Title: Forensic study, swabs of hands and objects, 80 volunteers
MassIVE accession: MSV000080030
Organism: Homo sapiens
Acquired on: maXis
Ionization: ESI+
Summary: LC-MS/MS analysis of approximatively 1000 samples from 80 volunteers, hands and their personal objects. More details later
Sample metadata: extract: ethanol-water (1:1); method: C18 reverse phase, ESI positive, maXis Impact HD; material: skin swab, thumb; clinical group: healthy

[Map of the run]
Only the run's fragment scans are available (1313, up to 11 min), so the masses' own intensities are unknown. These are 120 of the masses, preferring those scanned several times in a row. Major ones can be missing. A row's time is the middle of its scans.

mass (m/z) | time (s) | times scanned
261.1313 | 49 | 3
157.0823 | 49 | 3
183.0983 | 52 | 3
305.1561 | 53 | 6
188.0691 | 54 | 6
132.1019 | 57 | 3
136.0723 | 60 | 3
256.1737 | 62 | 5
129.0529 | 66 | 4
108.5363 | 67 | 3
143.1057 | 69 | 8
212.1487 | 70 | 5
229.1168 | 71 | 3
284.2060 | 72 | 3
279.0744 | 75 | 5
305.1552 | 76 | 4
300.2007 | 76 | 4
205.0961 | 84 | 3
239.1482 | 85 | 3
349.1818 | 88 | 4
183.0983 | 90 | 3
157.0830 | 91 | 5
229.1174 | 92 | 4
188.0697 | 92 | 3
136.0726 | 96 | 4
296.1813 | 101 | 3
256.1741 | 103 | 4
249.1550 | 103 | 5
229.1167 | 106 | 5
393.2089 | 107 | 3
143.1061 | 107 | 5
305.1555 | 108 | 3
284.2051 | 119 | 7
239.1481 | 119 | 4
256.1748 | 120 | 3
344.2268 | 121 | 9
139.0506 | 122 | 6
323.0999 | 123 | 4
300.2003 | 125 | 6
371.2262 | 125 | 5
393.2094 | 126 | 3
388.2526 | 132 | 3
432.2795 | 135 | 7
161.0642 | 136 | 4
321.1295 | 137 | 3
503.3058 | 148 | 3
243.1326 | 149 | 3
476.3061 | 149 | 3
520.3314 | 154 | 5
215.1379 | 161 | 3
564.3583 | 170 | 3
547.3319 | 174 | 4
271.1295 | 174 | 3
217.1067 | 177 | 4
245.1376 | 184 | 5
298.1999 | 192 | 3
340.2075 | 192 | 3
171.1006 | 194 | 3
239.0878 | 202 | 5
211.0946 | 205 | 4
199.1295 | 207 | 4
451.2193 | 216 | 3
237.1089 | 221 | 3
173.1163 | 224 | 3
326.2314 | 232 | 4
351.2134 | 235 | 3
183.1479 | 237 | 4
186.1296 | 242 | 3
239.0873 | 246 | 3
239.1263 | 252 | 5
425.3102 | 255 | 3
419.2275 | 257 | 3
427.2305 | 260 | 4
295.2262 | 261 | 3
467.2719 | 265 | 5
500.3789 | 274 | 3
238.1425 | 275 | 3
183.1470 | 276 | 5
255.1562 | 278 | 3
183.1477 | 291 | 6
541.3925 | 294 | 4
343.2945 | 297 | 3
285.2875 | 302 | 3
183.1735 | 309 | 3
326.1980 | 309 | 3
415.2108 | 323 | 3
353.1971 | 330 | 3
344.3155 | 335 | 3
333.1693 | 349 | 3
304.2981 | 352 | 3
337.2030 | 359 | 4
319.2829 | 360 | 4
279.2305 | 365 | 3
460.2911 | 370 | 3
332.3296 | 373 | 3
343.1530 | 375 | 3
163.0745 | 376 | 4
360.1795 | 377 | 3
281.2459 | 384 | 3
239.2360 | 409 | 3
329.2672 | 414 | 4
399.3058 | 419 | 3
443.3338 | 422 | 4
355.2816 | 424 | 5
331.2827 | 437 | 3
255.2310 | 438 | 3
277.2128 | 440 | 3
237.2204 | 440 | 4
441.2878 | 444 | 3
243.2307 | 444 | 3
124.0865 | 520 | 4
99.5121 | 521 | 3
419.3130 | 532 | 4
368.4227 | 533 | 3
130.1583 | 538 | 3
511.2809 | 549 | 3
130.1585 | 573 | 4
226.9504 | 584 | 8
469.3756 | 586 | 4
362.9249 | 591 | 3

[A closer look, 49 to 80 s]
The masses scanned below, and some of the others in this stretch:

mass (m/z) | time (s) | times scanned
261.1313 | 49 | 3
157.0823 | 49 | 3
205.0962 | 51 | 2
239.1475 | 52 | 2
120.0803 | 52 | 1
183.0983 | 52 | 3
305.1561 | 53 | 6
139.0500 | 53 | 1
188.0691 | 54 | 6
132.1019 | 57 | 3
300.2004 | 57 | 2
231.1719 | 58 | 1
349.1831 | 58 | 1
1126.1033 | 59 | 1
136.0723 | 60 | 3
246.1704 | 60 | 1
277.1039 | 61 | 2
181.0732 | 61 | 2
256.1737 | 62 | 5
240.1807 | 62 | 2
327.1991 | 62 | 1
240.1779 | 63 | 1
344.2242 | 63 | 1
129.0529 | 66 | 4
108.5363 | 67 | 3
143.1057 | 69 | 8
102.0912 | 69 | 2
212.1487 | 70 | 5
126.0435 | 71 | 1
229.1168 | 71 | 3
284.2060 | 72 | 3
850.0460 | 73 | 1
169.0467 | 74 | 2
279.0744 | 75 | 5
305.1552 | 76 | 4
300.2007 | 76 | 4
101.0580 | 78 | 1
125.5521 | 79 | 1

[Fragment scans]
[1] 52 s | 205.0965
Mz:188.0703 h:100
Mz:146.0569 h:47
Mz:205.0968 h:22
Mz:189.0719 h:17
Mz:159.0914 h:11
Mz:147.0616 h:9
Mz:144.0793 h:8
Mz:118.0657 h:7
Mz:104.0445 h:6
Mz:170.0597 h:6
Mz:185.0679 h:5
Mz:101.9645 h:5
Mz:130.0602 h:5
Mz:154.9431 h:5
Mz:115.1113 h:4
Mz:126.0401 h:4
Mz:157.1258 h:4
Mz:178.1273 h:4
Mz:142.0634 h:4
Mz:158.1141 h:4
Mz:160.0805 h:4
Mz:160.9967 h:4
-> C11H13N2O2+; most likely C11H12N2O2 as [M+H]+. No structure assigned. A better scan would help confirm this. (p = 0.85).
Peaks:
  m/z 118.0657 C8H8N+ loss of C3H5NO2
  m/z 144.0793 C10H10N+ loss of CH3NO2
  m/z 159.0914 C10H11N2+ loss of CH2O2
  m/z 170.0597 C11H8NO+ loss of H2O + NH3
  m/z 188.0703 C11H10NO2+ loss of NH3
  m/z 205.0968 precursor
Possible structures for C11H12N2O2 [M+H]+ (probability):
  0.21 Tryptophan, NC(Cc1c[nH]c2ccccc12)C(=O)O
  0.03 2-(1H-indol-3-ylmethylamino)acetic acid, O=C(O)CNCc1c[nH]c2ccccc12
  0.76 none of these

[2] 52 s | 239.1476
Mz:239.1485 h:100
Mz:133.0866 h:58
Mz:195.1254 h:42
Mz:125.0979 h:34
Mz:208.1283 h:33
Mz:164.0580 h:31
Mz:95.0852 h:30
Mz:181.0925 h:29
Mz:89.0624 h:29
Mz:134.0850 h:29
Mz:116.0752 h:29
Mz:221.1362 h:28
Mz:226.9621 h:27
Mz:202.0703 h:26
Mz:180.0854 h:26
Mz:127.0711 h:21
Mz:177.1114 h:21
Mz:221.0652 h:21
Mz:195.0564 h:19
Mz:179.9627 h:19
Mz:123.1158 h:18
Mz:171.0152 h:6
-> Tentative composition C10H23O6+. This spectrum alone may not be enough to confirm it. Much of the strong signal is not assigned to this ion.

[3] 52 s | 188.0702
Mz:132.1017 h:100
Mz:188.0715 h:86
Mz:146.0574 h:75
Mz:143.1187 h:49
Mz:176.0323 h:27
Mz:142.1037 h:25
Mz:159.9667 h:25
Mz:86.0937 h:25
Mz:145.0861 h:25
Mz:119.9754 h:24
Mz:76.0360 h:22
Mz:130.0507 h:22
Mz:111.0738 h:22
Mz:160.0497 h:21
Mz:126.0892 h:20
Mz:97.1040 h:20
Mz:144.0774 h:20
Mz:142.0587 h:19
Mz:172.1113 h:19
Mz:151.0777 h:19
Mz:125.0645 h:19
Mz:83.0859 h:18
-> Comes out with scan 1, and the two masses fit one molecule, C11H12N2O2, as [M+H]+ there and [M+H-NH3]+ here. So this ion is probably C11H10NO2+.

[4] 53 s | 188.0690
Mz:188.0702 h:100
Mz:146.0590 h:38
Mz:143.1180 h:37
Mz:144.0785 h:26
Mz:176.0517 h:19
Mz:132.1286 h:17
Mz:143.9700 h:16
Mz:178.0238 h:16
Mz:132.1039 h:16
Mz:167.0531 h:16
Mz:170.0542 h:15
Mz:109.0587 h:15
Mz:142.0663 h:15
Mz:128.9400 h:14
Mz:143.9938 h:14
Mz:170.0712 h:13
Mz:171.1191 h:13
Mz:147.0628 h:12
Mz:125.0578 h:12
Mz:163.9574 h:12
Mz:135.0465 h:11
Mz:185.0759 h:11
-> Appears at about the same time as scan 1, and the two masses fit one molecule, C11H12N2O2, as [M+H]+ there and [M+H-NH3]+ here. The ion is then C11H10NO2+.

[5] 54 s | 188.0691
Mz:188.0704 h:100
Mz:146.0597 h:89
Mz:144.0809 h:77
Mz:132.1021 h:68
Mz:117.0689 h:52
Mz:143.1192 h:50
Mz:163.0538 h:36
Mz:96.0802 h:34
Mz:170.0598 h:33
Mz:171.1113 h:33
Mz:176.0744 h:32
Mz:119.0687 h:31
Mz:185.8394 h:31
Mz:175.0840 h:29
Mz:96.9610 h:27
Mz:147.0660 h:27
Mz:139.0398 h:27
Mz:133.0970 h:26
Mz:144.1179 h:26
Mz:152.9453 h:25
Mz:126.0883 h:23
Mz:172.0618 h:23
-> Comes out with scan 1, and together they fit one molecule, C11H12N2O2, as [M+H]+ there and [M+H-NH3]+ here. That would make the ion C11H10NO2+.

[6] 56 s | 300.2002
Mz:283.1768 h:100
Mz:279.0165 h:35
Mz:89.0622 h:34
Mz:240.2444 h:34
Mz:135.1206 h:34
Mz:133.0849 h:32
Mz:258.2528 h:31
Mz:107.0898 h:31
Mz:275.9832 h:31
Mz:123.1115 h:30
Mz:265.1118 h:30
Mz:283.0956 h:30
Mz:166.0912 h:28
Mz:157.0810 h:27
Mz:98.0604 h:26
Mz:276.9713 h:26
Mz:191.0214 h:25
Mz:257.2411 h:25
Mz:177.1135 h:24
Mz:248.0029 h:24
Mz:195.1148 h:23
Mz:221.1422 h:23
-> Tentative composition C12H30NO7+. This spectrum alone may not be enough to confirm it. Much of the strong signal is not assigned to this ion.

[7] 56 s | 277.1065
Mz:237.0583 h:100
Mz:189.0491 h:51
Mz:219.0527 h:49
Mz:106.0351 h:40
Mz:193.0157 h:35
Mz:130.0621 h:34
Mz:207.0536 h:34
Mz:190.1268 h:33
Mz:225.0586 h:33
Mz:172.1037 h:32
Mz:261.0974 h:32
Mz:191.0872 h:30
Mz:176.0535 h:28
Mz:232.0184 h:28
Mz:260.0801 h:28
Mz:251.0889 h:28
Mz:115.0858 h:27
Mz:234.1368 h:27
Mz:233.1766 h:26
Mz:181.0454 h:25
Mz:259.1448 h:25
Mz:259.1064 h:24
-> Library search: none. No formula scored well. Precursor loses NH3 to 260.0801. Small ions: 115.0858 C5H11N2O+.

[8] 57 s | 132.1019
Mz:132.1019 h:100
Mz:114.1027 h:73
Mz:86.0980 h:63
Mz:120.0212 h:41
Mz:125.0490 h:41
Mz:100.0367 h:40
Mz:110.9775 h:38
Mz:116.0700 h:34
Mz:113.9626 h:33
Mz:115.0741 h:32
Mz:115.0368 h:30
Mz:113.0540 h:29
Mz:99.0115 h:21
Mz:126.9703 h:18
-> C6H14NO2+; most likely C6H13NO2 as [M+H]+. No structure assigned. Much of the strong signal is not assigned to this ion.

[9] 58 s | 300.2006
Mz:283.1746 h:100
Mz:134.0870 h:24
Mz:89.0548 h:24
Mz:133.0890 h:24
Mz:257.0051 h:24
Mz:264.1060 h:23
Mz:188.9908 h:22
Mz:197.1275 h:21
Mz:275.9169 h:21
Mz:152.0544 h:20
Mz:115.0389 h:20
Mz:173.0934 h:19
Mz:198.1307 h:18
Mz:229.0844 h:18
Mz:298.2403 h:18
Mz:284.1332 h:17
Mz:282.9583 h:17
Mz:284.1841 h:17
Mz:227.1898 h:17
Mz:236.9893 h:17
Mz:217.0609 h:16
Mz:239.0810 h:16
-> Tentative composition C12H30NO7+. This spectrum alone may not be enough to confirm it. Much of the strong signal is not assigned to this ion.

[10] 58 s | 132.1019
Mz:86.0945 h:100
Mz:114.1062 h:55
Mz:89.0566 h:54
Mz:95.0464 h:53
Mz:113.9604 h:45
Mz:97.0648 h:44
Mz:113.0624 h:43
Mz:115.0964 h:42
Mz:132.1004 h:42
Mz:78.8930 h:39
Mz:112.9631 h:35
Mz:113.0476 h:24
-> The ion is C6H14NO2+. Much of the strong signal is not assigned to this ion.

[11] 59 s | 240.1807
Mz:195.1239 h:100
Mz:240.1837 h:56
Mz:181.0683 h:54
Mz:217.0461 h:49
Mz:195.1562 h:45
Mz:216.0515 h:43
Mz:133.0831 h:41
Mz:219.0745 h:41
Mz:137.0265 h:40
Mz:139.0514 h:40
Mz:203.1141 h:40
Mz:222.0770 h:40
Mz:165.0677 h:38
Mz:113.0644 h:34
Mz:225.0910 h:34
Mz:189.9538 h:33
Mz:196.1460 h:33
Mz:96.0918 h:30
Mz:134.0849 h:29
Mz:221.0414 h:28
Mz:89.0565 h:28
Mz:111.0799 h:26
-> Tentative composition C10H26NO5+. This spectrum alone may not be enough to confirm it. Much of the strong signal is not assigned to this ion.

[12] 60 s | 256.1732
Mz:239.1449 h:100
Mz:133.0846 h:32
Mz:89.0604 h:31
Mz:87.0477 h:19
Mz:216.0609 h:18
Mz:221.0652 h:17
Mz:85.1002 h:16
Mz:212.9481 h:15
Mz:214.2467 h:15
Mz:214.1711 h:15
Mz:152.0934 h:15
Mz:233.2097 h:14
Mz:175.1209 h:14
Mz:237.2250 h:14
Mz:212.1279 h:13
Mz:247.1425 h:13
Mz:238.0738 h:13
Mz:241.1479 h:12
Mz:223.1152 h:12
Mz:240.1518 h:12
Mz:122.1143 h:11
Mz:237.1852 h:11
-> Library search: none. No formula scored well. Small ions: 85.1002 C6H13+.

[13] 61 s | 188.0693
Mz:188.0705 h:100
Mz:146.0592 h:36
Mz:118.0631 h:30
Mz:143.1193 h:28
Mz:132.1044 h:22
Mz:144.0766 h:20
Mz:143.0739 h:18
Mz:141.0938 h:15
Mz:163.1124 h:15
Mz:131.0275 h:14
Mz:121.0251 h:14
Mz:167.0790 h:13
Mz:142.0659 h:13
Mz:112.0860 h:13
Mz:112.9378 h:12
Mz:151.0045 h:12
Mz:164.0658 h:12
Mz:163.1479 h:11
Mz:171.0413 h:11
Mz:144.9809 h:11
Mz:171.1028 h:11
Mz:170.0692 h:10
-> Comes out with scan 1, and together they fit one molecule, C11H12N2O2, as [M+H]+ there and [M+H-NH3]+ here. So this ion is probably C11H10NO2+.

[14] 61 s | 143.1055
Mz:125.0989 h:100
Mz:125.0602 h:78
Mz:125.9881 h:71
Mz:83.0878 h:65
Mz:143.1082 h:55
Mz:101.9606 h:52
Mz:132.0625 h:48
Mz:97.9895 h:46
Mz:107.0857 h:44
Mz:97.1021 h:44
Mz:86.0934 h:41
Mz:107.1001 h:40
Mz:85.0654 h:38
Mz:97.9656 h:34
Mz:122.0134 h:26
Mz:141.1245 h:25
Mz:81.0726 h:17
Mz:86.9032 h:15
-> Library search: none. No formula scored well. Small ions: 85.0654 C5H9O+.

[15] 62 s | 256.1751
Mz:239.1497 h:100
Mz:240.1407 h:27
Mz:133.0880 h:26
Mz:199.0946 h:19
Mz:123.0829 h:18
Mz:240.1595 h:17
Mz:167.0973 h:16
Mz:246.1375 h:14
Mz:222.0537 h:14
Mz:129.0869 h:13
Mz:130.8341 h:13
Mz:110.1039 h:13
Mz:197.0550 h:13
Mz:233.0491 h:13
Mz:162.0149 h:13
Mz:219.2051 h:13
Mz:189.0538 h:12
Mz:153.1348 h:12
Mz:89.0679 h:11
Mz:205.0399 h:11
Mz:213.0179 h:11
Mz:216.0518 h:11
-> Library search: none. No formula scored well. Precursor loses NH3 to 239.1497.

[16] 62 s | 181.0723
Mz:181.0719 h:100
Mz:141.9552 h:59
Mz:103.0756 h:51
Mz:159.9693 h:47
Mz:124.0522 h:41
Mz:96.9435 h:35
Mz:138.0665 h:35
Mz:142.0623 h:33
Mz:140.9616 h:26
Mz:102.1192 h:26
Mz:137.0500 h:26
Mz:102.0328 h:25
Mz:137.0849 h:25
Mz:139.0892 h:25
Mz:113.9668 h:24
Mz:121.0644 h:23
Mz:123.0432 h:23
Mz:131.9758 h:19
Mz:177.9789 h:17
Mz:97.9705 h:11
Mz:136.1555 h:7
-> Tentative composition C7H9N4O2+. This spectrum alone may not be enough to confirm it.

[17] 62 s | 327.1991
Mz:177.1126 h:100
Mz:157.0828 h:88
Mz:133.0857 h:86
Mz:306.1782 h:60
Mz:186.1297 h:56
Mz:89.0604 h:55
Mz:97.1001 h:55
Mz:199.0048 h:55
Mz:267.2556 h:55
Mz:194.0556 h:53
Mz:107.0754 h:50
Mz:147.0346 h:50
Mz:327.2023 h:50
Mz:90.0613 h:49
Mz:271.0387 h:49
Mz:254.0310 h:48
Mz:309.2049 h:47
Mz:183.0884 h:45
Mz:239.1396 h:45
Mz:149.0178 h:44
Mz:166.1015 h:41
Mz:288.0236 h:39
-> Tentatively heptaethylene glycol, OCCOCCOCCOCCOCCOCCOCCO (C14H30O8, [M+H]+). Much of the strong signal is not assigned to this ion.

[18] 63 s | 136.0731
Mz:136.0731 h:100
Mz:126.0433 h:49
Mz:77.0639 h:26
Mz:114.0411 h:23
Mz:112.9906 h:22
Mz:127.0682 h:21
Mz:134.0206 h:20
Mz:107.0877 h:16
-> The ion is C6H11NNaO+. This ion alone may not settle the call.

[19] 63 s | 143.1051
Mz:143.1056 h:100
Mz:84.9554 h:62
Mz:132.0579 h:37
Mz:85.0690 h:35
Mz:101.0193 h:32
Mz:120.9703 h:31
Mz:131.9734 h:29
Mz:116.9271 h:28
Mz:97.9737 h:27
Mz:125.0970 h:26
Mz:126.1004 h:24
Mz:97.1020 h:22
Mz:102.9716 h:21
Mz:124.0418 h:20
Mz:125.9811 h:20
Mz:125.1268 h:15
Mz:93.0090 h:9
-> Tentative composition C8H15O2+. A better scan would help confirm this. Much of the strong signal is not assigned to this ion.

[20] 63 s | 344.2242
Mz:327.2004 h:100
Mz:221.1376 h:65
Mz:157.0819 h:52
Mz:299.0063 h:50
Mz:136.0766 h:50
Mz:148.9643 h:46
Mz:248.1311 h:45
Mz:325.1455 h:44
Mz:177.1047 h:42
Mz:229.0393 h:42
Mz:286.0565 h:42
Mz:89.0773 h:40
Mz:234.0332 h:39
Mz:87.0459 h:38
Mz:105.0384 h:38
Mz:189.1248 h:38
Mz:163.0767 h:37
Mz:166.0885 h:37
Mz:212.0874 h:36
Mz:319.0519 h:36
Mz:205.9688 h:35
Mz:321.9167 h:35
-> Tentative composition C14H34NO8+. This spectrum alone may not be enough to confirm it. Much of the strong signal is not assigned to this ion.

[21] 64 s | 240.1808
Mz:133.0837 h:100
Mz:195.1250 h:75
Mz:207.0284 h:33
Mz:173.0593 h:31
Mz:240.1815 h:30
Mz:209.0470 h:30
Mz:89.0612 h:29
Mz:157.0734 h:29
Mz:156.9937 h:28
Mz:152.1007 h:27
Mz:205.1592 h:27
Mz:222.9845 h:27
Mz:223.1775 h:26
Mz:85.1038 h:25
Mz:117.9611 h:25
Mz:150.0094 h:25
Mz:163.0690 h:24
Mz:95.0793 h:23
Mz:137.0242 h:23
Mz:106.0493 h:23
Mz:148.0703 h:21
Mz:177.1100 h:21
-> Tentative composition C10H26NO5+. This spectrum alone may not be enough to confirm it. Much of the strong signal is not assigned to this ion.

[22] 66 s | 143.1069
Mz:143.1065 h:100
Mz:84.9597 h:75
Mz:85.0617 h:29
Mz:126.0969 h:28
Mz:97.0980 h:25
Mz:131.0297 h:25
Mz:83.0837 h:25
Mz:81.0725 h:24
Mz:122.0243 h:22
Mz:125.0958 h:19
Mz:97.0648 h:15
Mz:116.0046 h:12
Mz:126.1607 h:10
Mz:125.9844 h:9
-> C8H15O2+; most likely C8H14O2 as [M+H]+. No structure assigned. Much of the strong signal is not assigned to this ion.

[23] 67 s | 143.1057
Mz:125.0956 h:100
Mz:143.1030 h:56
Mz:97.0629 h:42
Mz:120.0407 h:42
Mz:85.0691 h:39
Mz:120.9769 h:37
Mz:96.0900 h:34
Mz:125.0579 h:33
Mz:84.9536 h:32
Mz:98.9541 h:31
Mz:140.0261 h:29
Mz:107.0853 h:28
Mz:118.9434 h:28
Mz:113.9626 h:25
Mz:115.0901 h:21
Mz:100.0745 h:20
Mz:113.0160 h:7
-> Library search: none. No formula scored well. Precursor loses H2O to 125.0956, 2 H2O to 107.0853, C2H6O to 97.0629.

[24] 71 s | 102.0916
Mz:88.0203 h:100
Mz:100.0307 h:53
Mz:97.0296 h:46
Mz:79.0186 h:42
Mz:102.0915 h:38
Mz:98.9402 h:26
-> Tentative composition C5H12NO+. A better scan would help confirm this. Much of the strong signal is not assigned to this ion.

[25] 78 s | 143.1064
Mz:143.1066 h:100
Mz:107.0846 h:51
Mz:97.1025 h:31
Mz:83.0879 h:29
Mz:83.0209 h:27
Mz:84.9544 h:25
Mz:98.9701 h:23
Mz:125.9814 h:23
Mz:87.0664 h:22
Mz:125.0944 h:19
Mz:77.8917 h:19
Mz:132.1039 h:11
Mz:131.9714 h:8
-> C8H15O2+; most likely C8H14O2 as [M+H]+. No structure assigned.

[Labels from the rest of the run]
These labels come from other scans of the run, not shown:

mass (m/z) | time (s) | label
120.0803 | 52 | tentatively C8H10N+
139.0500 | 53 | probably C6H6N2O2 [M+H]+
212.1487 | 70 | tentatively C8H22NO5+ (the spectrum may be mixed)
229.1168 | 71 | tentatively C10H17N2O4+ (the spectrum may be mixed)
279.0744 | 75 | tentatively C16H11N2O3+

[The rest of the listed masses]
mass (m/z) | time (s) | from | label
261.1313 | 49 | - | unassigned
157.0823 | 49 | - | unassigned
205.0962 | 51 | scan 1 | probably C11H12N2O2 [M+H]+
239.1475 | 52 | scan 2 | tentatively C10H23O6+ (the spectrum may be mixed)
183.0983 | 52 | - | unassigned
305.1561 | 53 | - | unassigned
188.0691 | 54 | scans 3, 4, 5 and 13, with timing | probably [M+H-NH3]+ of the molecule that gives 205.0962 (C11H12N2O2)
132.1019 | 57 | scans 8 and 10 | probably C6H13NO2 [M+H]+ (the spectrum may be mixed)
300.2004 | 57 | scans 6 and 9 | tentatively C12H30NO7+ (the spectrum may be mixed)
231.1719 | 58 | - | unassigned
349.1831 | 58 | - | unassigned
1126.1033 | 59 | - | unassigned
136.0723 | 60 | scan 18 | probably C6H11NNaO+
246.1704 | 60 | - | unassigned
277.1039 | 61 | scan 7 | unassigned
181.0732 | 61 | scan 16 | tentatively C7H9N4O2+
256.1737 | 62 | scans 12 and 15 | unassigned
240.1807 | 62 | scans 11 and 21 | tentatively C10H26NO5+ (the spectrum may be mixed)
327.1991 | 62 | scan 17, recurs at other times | tentatively heptaethylene glycol, C14H30O8 [M+H]+ (the spectrum may be mixed), usually a lab contaminant (perhaps background, or a peak's tail)
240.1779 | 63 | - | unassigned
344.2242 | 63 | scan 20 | tentatively C14H34NO8+ (the spectrum may be mixed)
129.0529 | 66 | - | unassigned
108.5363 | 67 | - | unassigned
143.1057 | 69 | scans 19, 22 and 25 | probably C8H14O2 [M+H]+ (the spectrum may be mixed)
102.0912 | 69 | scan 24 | tentatively C5H12NO+ (the spectrum may be mixed)
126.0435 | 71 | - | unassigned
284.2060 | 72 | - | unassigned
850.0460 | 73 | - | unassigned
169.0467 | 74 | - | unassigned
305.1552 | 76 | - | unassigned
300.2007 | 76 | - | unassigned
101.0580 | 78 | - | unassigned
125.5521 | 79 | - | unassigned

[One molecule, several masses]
- At 51 s, 2 masses probably come from one molecule, C11H12N2O2: 205.0962 [M+H]+ and 188.0691 [M+H-NH3]+.